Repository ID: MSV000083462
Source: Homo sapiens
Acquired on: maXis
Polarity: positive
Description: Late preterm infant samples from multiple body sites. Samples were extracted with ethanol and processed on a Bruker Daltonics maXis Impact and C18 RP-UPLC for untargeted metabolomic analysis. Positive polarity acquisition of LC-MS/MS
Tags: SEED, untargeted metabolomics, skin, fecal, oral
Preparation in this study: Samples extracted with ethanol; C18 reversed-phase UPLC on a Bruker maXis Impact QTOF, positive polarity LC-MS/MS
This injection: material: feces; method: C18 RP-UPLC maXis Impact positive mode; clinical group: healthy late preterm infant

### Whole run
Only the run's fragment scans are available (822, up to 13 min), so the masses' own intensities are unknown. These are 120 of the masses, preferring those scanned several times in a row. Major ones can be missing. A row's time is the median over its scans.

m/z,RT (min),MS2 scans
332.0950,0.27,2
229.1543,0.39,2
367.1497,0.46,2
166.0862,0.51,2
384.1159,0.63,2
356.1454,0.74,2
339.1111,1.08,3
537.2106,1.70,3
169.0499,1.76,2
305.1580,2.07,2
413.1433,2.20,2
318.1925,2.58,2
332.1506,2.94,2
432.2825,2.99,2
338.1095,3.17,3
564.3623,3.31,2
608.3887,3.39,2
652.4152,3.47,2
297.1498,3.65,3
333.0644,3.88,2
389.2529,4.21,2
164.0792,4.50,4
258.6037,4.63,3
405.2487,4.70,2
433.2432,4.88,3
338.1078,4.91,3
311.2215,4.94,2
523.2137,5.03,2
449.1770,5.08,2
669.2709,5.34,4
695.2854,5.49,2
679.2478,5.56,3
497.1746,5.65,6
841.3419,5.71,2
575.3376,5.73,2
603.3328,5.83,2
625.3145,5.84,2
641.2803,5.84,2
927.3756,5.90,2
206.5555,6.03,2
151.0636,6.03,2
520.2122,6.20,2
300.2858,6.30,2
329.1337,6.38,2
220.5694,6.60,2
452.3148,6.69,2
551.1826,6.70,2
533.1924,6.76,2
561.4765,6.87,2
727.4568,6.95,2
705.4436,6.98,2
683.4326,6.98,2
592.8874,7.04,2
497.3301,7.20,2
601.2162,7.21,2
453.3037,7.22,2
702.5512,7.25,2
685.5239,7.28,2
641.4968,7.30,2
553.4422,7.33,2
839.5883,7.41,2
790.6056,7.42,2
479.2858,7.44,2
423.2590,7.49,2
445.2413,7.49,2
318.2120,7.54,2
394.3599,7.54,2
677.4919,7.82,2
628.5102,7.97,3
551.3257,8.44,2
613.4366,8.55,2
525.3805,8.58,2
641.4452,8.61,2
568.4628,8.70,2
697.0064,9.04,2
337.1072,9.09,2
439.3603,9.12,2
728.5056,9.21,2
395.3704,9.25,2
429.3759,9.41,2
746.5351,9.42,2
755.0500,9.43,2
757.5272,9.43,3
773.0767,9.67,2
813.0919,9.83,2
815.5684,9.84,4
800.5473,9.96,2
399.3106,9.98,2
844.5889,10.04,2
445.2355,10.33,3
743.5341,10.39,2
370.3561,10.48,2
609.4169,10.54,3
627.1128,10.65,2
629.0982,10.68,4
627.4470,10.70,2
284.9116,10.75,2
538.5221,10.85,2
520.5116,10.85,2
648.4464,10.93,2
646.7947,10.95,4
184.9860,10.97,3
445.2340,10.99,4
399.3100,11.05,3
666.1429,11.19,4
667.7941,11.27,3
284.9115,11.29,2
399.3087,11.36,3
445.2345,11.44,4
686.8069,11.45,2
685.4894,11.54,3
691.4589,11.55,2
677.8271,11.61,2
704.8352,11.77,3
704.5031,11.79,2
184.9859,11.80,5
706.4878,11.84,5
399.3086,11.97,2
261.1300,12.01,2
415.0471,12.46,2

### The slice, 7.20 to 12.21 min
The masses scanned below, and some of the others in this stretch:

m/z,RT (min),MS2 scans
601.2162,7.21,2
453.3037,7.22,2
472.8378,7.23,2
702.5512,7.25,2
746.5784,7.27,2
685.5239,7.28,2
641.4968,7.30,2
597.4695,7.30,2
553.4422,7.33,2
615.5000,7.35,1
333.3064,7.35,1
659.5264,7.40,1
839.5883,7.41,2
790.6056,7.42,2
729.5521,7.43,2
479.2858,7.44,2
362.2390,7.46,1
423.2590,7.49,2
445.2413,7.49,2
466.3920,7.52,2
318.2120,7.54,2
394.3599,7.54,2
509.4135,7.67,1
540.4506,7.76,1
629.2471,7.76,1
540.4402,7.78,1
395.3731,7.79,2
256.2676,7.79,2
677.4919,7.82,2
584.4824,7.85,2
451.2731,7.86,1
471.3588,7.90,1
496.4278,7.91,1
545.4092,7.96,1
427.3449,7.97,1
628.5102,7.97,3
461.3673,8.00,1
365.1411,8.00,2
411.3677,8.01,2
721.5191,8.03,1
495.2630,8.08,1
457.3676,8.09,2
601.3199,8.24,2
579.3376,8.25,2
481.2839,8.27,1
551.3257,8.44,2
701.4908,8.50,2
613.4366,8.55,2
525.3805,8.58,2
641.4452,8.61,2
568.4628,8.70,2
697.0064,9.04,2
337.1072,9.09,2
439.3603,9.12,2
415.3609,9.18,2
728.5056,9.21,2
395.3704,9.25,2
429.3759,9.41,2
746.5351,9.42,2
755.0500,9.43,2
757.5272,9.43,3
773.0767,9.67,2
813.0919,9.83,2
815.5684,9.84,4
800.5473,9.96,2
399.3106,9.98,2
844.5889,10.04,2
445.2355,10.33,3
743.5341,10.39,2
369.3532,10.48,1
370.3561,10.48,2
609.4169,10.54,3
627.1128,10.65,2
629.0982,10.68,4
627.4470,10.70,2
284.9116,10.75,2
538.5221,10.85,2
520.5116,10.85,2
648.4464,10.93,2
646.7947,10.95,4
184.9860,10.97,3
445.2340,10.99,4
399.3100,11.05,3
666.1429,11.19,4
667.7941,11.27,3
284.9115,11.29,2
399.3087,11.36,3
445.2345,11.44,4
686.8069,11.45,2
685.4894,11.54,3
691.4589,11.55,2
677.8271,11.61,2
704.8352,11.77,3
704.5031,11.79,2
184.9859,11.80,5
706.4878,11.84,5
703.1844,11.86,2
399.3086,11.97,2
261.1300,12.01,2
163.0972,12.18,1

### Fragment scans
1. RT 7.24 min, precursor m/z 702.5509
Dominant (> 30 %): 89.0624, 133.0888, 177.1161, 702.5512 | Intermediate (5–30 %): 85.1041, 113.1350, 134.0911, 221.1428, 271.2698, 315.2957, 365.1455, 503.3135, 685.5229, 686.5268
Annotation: Losses from the precursor: NH3 to 685.5229. No confident formula. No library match.

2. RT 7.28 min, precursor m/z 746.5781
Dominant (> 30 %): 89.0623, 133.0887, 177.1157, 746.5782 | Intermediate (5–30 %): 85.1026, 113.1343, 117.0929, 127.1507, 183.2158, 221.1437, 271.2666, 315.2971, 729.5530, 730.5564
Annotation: Losses from the precursor: NH3 to 729.5530. Fragments with one fitting formula: 113.1343 C8H17+, 85.1026 C6H13+. No confident formula. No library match.

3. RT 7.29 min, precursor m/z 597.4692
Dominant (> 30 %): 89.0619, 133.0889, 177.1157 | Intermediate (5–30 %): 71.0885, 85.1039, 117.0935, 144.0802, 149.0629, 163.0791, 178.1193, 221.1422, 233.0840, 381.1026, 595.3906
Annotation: Fragments with one fitting formula: 89.0619 C4H9O2+. Commonly read as 89.0619 (polyethylene glycol unit), though other structures fit. No confident formula. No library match.

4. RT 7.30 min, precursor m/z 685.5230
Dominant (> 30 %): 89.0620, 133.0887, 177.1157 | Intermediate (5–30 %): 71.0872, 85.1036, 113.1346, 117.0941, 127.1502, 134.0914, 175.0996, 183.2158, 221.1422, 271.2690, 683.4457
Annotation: Fragments with one fitting formula: 127.1502 C9H19+, 113.1346 C8H17+, 89.0620 C4H9O2+, 71.0872 C5H11+. Commonly read as 89.0620 (polyethylene glycol unit), though other structures fit. No confident formula. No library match.

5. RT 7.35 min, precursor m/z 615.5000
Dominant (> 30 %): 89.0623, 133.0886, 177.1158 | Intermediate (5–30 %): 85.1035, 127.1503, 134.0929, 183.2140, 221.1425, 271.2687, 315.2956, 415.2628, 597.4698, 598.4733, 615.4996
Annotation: Fragments with one fitting formula: 127.1503 C9H19+. No confident formula. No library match.

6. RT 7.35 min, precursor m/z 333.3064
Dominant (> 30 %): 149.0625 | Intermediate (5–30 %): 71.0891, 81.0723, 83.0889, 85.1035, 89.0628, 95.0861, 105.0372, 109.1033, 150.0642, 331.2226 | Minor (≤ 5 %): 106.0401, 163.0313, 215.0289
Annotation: Fragments with one fitting formula: 109.1033 C8H13+, 85.1035 C6H13+. No confident formula. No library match.

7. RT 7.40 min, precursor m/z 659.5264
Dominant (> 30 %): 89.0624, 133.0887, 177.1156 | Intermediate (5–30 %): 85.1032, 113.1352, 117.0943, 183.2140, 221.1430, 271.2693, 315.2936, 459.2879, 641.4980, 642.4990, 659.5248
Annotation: Fragments with one fitting formula: 85.1032 C6H13+. No confident formula. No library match.

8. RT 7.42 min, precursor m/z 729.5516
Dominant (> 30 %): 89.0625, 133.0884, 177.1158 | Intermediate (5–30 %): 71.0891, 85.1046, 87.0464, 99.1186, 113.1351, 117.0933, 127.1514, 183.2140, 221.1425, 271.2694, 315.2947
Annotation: Fragments with one fitting formula: 117.0933 C6H13O2+, 99.1186 C7H15+. No confident formula. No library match.

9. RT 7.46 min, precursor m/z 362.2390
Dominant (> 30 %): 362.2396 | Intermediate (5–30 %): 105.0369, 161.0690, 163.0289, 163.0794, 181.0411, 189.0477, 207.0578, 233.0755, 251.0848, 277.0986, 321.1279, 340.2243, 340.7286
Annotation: Probably not a sample metabolite as such: calcium adduct ion, CaC17H39N2OCl+. Estimated probability 0.65.

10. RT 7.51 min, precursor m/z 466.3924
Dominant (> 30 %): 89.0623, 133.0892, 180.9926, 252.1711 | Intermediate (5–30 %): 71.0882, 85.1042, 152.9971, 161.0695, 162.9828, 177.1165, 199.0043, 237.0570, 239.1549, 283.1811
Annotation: No confident formula. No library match.

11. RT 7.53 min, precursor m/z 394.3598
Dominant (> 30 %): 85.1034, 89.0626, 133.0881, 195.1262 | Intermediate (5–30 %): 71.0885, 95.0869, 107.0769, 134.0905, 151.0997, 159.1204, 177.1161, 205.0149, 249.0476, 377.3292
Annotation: Fragments with one fitting formula: 95.0869 C7H11+, 85.1034 C6H13+. No confident formula. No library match.

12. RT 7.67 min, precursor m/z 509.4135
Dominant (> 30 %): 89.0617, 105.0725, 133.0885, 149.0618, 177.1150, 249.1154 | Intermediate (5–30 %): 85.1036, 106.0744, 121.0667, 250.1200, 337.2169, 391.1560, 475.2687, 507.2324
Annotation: Fragments with one fitting formula: 89.0617 C4H9O2+. Commonly read as 89.0617 (polyethylene glycol unit), though other structures fit. No confident formula. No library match.

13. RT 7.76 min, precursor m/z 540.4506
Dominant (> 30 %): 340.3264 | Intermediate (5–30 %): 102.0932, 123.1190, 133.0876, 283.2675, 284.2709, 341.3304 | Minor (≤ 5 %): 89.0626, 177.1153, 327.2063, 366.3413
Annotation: Tentative composition C28H62NO8+. This scan alone may not settle the call.

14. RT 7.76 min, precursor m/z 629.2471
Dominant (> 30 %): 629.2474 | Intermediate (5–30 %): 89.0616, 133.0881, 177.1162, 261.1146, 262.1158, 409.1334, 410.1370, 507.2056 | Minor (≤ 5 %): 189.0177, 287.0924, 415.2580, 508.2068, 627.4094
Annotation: Tentative composition C36H37O10+. Another ion of the same compound would help confirm this. Estimated probability 0.58.
Peak assignments: m/z 261.1146 C15H17O4+; m/z 287.0924 C16H15O5+; m/z 409.1334 C23H21O7+; m/z 507.2056 C29H31O8+; m/z 629.2474 C36H37O10+ (precursor)

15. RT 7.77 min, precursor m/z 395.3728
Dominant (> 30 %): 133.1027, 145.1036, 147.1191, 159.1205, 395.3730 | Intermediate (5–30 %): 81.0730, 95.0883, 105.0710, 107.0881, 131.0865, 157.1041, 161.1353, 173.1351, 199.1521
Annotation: Tentative composition C29H47+. Estimated probability 0.89. Likely class: Steroids and steroid derivatives. This scan alone may not settle the call.
Peak assignments: m/z 105.0710 C8H9+; m/z 131.0865 C10H11+; m/z 133.1027 C10H13+; m/z 145.1036 C11H13+; m/z 147.1191 C11H15+; m/z 173.1351 C13H17+; m/z 395.3730 C29H47+ (precursor)

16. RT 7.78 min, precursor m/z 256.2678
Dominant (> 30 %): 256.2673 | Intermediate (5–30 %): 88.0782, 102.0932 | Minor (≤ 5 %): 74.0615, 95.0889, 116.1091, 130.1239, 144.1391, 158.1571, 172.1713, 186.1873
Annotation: Tentative composition C16H34NO+. This scan alone may not settle the call. Estimated probability 0.90.
Possible structures for C16H33NO [M+H]+ (probability): N-(12-methyltridecyl)acetamide, CC(=O)NCCCCCCCCCCCC(C)C 9%; Palmitamide, CCCCCCCCCCCCCCCC(N)=O 5%; N-methylpentadecanamide, CCCCCCCCCCCCCCC(=O)NC 5%; other 81%
Peak assignments: m/z 74.0615 C3H8NO+; m/z 102.0932 C5H12NO+; m/z 116.1091 C6H14NO+; m/z 130.1239 C7H16NO+; m/z 144.1391 C8H18NO+; m/z 172.1713 C10H22NO+ loss of C6H12; m/z 186.1873 C11H24NO+ loss of C5H10; m/z 256.2673 C16H34NO+ (precursor)

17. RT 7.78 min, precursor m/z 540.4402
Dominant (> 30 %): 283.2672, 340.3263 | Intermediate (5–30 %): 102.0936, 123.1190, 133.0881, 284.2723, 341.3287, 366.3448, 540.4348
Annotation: Fragments with one fitting formula: 123.1190 C9H15+, 102.0936 C5H12NO+. No confident formula. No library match.

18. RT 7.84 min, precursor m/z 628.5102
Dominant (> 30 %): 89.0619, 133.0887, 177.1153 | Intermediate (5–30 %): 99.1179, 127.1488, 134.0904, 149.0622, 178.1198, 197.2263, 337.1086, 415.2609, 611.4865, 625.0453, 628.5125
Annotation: Losses from the precursor: NH3 to 611.4865. Fragments with one fitting formula: 127.1488 C9H19+, 99.1179 C7H15+, 89.0619 C4H9O2+. Commonly read as 89.0619 (polyethylene glycol unit), though other structures fit. No confident formula. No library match.

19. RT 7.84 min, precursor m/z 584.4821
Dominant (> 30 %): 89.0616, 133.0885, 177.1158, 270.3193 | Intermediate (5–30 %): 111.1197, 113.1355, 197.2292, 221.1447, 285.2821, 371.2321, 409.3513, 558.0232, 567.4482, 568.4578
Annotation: Tentative composition C30H66NO9+. This scan alone may not settle the call. Estimated probability 0.68.
Peak assignments: m/z 89.0616 C4H9O2+; m/z 197.2292 C14H29+; m/z 270.3193 C18H40N+; m/z 285.2821 C18H37O2+; m/z 371.2321 C16H35O9+; m/z 567.4482 C30H63O9+ loss of NH3

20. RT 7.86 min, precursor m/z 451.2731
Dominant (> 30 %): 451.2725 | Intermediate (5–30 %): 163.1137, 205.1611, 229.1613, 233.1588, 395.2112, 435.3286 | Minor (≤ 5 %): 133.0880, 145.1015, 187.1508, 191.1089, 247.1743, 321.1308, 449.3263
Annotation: Tentative composition C23H40NaO7+. Another ion of the same compound would help confirm this.

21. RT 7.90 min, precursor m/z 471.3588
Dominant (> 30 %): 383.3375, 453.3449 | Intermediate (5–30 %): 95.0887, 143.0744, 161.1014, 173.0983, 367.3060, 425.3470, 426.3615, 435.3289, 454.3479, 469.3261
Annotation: Tentative composition C29H47N2O3+. This scan alone may not settle the call. Estimated probability 0.89.
Peak assignments: m/z 173.0983 C12H13O+; m/z 453.3449 C29H45N2O2+ loss of H2O

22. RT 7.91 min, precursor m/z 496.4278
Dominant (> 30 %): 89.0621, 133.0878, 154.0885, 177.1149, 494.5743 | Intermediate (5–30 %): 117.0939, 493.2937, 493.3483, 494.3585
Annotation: Tentative composition C26H58NO7+. This scan alone may not settle the call.

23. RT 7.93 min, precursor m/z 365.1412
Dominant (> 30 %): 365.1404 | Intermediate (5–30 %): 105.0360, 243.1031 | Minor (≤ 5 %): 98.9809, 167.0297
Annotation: Tentative composition C20H22NaO5+. This scan alone may not settle the call.

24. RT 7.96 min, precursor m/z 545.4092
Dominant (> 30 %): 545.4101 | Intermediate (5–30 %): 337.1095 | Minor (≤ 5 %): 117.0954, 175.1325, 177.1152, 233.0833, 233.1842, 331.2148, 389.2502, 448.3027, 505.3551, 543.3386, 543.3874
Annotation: Tentative composition C28H58NaO8+. Another ion of the same compound would help confirm this.

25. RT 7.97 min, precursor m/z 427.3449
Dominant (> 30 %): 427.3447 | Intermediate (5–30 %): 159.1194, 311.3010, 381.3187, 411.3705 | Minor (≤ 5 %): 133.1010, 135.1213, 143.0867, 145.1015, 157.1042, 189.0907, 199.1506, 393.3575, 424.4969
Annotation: Losses from the precursor: H2S to 393.3575. Fragments with one fitting formula: 143.0867 C11H11+. No confident formula. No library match.

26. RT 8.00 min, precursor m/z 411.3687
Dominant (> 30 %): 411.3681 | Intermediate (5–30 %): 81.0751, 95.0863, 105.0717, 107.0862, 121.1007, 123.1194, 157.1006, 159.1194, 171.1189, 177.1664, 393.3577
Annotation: Tentative composition C29H47O+. This scan alone may not settle the call. Estimated probability 0.70.
Possible structures for C29H46O [M+H]+ (probability): CCC(C=CC(C)C1CCC2C3CC(=O)C4CC=CCC4(C)C3CCC12C)C(C)C 6%; CCC(C=CC(C)C1CCC2C3CC(=O)C45CC4CCC5(C)C3CCC12C)C(C)C 6%; 7-dehydroporiferasterol, CCC(C=CC(C)C1CCC2C3=CC=C4CC(O)CCC4(C)C3CCC21C)C(C)C 6%; Stigmasta-4,6-dien-3-one, CCC(CCC(C)C1CCC2C3C=CC4=CC(=O)CCC4(C)C3CCC12C)C(C)C 3%; other 79%
Peak assignments: m/z 95.0863 C7H11+; m/z 105.0717 C8H9+; m/z 107.0862 C8H11+; m/z 121.1007 C9H13+; m/z 157.1006 C12H13+; m/z 159.1194 C12H15+; m/z 171.1189 C13H15+; m/z 177.1664 C13H21+; m/z 393.3577 C29H45+ loss of H2O; m/z 411.3681 C29H47O+ (precursor)

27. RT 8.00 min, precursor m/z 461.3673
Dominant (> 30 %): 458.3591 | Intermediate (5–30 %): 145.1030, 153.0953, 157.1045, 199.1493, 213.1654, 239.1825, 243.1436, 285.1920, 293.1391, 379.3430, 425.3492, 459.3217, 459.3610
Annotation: Composition C29H49O4+; not identified further. This scan alone may not settle the call.

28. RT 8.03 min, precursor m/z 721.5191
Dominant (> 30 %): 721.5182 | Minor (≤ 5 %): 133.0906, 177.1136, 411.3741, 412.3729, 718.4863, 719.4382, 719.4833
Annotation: Tentative composition C36H74NaO12+. Another ion of the same compound would help confirm this.

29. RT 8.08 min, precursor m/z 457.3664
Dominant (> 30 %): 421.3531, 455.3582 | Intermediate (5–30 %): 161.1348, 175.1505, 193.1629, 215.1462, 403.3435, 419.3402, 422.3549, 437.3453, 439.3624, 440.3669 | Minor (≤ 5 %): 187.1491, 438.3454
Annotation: Formula candidates: C30H49O3+, score 0.34. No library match.

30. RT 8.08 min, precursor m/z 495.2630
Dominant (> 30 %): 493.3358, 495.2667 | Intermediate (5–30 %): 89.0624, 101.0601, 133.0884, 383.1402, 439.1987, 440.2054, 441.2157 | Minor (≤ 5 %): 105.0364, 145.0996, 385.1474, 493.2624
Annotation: Tentative composition C30H40O4P+. This scan alone may not settle the call.

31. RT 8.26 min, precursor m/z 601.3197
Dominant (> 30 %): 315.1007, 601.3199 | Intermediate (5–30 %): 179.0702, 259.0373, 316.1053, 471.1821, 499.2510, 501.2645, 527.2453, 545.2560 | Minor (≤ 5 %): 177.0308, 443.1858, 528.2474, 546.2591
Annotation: C28H51NaO10P+; most likely C28H51O10P as [M+Na]+. No structure assigned. This scan alone may not settle the call. Estimated probability 0.72.
Peak assignments: m/z 471.1821 C20H33NaO9P+; m/z 527.2453 C24H41NaO9P+ loss of C4H10O; m/z 545.2560 C24H43NaO10P+ loss of C4H8; m/z 601.3199 C28H51NaO10P+ (precursor)

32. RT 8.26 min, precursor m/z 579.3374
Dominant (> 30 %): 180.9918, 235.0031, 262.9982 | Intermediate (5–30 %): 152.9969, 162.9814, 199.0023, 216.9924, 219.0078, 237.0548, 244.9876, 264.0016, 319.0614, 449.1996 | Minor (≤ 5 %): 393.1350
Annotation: Comes out with scan 31, and the two masses fit one molecule, C28H51O10P, as [M+Na]+ there and [M+H]+ here. That would make the ion C28H52O10P+.

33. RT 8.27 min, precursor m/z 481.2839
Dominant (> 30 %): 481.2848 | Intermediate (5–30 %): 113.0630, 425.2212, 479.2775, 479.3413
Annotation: Tentative composition C32H37N2O2+. This scan alone may not settle the call.

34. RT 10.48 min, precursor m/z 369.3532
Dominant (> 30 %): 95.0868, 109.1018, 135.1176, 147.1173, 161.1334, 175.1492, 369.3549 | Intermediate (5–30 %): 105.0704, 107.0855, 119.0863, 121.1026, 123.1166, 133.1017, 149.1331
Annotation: Composition C27H45+; not identified further. Estimated probability 1.00.
Peak assignments: m/z 95.0868 C7H11+; m/z 105.0704 C8H9+; m/z 107.0855 C8H11+; m/z 109.1018 C8H13+; m/z 119.0863 C9H11+; m/z 121.1026 C9H13+; m/z 123.1166 C9H15+; m/z 133.1017 C10H13+; m/z 135.1176 C10H15+; m/z 147.1173 C11H15+; m/z 149.1331 C11H17+; m/z 161.1334 C12H17+; m/z 175.1492 C13H19+; m/z 369.3549 C27H45+ (precursor)

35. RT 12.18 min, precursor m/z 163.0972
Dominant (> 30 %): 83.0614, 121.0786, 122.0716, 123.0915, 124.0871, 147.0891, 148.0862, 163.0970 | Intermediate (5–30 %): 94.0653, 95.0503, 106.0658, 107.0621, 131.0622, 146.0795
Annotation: Composition C8H11N4+; not identified further. Estimated probability 0.98.
Peak assignments: m/z 83.0614 C4H7N2+ loss of C4H4N2; m/z 94.0653 C6H8N+ loss of C2H3N3; m/z 106.0658 C7H8N+ loss of CH3N3; m/z 107.0621 C6H7N2+ loss of C2H4N2; m/z 122.0716 C6H8N3+ loss of C2H3N; m/z 123.0915 C7H11N2+ loss of CN2; m/z 124.0871 C6H10N3+ loss of C2HN; m/z 163.0970 C8H11N4+ (precursor)

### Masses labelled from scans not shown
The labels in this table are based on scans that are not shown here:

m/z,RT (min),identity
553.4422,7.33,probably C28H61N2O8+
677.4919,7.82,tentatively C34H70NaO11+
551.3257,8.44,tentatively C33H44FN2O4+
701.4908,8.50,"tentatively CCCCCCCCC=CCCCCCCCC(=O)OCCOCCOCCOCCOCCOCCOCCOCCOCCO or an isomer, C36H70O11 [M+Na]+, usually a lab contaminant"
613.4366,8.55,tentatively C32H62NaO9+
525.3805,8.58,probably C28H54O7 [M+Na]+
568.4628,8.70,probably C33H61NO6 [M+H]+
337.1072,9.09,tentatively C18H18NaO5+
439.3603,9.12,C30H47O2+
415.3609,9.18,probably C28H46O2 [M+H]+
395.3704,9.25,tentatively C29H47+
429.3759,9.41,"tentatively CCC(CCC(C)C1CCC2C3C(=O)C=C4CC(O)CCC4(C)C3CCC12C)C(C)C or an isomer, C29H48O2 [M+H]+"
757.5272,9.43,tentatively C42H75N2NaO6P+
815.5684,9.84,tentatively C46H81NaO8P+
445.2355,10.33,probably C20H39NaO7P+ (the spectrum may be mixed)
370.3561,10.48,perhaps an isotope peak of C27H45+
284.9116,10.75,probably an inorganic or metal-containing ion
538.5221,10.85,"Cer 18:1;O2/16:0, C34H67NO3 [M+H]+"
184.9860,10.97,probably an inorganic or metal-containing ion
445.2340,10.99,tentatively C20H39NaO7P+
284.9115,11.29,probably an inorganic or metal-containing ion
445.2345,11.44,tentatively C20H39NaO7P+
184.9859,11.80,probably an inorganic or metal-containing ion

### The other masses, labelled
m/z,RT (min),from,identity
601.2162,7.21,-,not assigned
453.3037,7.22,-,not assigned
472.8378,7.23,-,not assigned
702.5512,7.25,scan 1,not assigned
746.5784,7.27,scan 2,not assigned
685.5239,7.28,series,"likely an ethoxylated polymer, one of a series 44.026 Da apart in neutral mass"
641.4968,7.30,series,"likely an ethoxylated polymer, one of a series 44.026 Da apart in neutral mass"
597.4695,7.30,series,"likely an ethoxylated polymer, one of a series 44.026 Da apart in neutral mass"
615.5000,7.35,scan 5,not assigned
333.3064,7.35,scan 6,not assigned
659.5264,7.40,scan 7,not assigned
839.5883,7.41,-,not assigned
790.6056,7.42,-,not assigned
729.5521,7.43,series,"likely an ethoxylated polymer, one of a series 44.026 Da apart in neutral mass"
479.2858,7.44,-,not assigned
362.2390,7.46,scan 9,probably a calcium adduct ion
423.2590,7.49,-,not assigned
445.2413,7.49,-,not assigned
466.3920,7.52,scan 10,not assigned
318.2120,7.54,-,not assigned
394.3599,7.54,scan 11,not assigned
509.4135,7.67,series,"likely an ethoxylated polymer, one of a series 44.026 Da apart in neutral mass"
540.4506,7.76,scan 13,tentatively C28H62NO8+
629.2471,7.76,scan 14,tentatively C36H37O10+
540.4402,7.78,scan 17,not assigned
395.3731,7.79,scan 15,tentatively C29H47+
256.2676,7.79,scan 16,tentatively C16H34NO+
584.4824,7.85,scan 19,tentatively C30H66NO9+
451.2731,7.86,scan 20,tentatively C23H40NaO7+
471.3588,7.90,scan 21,tentatively C29H47N2O3+
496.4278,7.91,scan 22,tentatively C26H58NO7+
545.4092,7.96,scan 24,tentatively C28H58NaO8+
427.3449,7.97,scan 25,not assigned
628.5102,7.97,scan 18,not assigned
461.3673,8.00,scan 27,probably C29H49O4+
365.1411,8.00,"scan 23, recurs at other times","tentatively C20H22NaO5+ (perhaps background, or a peak's tail)"
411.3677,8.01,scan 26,tentatively C29H47O+
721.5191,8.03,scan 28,tentatively C36H74NaO12+
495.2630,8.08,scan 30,tentatively C30H40O4P+
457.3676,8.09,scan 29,not assigned
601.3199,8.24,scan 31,probably C28H51O10P [M+Na]+
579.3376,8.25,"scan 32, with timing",probably [M+H]+ of the molecule that gives 601.3199 (C28H51O10P)
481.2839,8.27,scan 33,tentatively C32H37N2O2+
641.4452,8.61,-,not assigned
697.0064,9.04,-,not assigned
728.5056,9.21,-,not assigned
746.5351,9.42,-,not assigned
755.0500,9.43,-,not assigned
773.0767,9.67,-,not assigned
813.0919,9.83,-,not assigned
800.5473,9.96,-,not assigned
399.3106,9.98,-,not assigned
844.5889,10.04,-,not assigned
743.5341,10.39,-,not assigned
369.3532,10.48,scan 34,C27H45+
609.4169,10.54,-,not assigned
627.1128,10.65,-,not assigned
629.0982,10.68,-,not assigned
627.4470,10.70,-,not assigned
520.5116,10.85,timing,probably [M+H-H2O]+ of the molecule that gives 538.5221 (Cer 18:1;O2/16:0)
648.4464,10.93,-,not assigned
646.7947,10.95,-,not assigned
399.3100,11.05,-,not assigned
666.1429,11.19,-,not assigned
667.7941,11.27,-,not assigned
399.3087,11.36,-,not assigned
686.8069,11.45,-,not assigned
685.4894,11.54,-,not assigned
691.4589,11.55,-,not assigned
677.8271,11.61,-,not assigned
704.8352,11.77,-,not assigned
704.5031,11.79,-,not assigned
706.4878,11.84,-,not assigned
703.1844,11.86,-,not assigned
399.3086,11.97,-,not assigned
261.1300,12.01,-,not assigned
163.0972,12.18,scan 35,C8H11N4+

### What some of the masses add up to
- At 8.24 min, 2 masses probably come from one molecule, C28H51O10P: 601.3199 [M+Na]+ and 579.3376 [M+H]+.
- At 10.85 min, 2 masses probably come from one molecule, Cer 18:1;O2/16:0 (C34H67NO3): 538.5221 [M+H]+ and 520.5116 [M+H-H2O]+.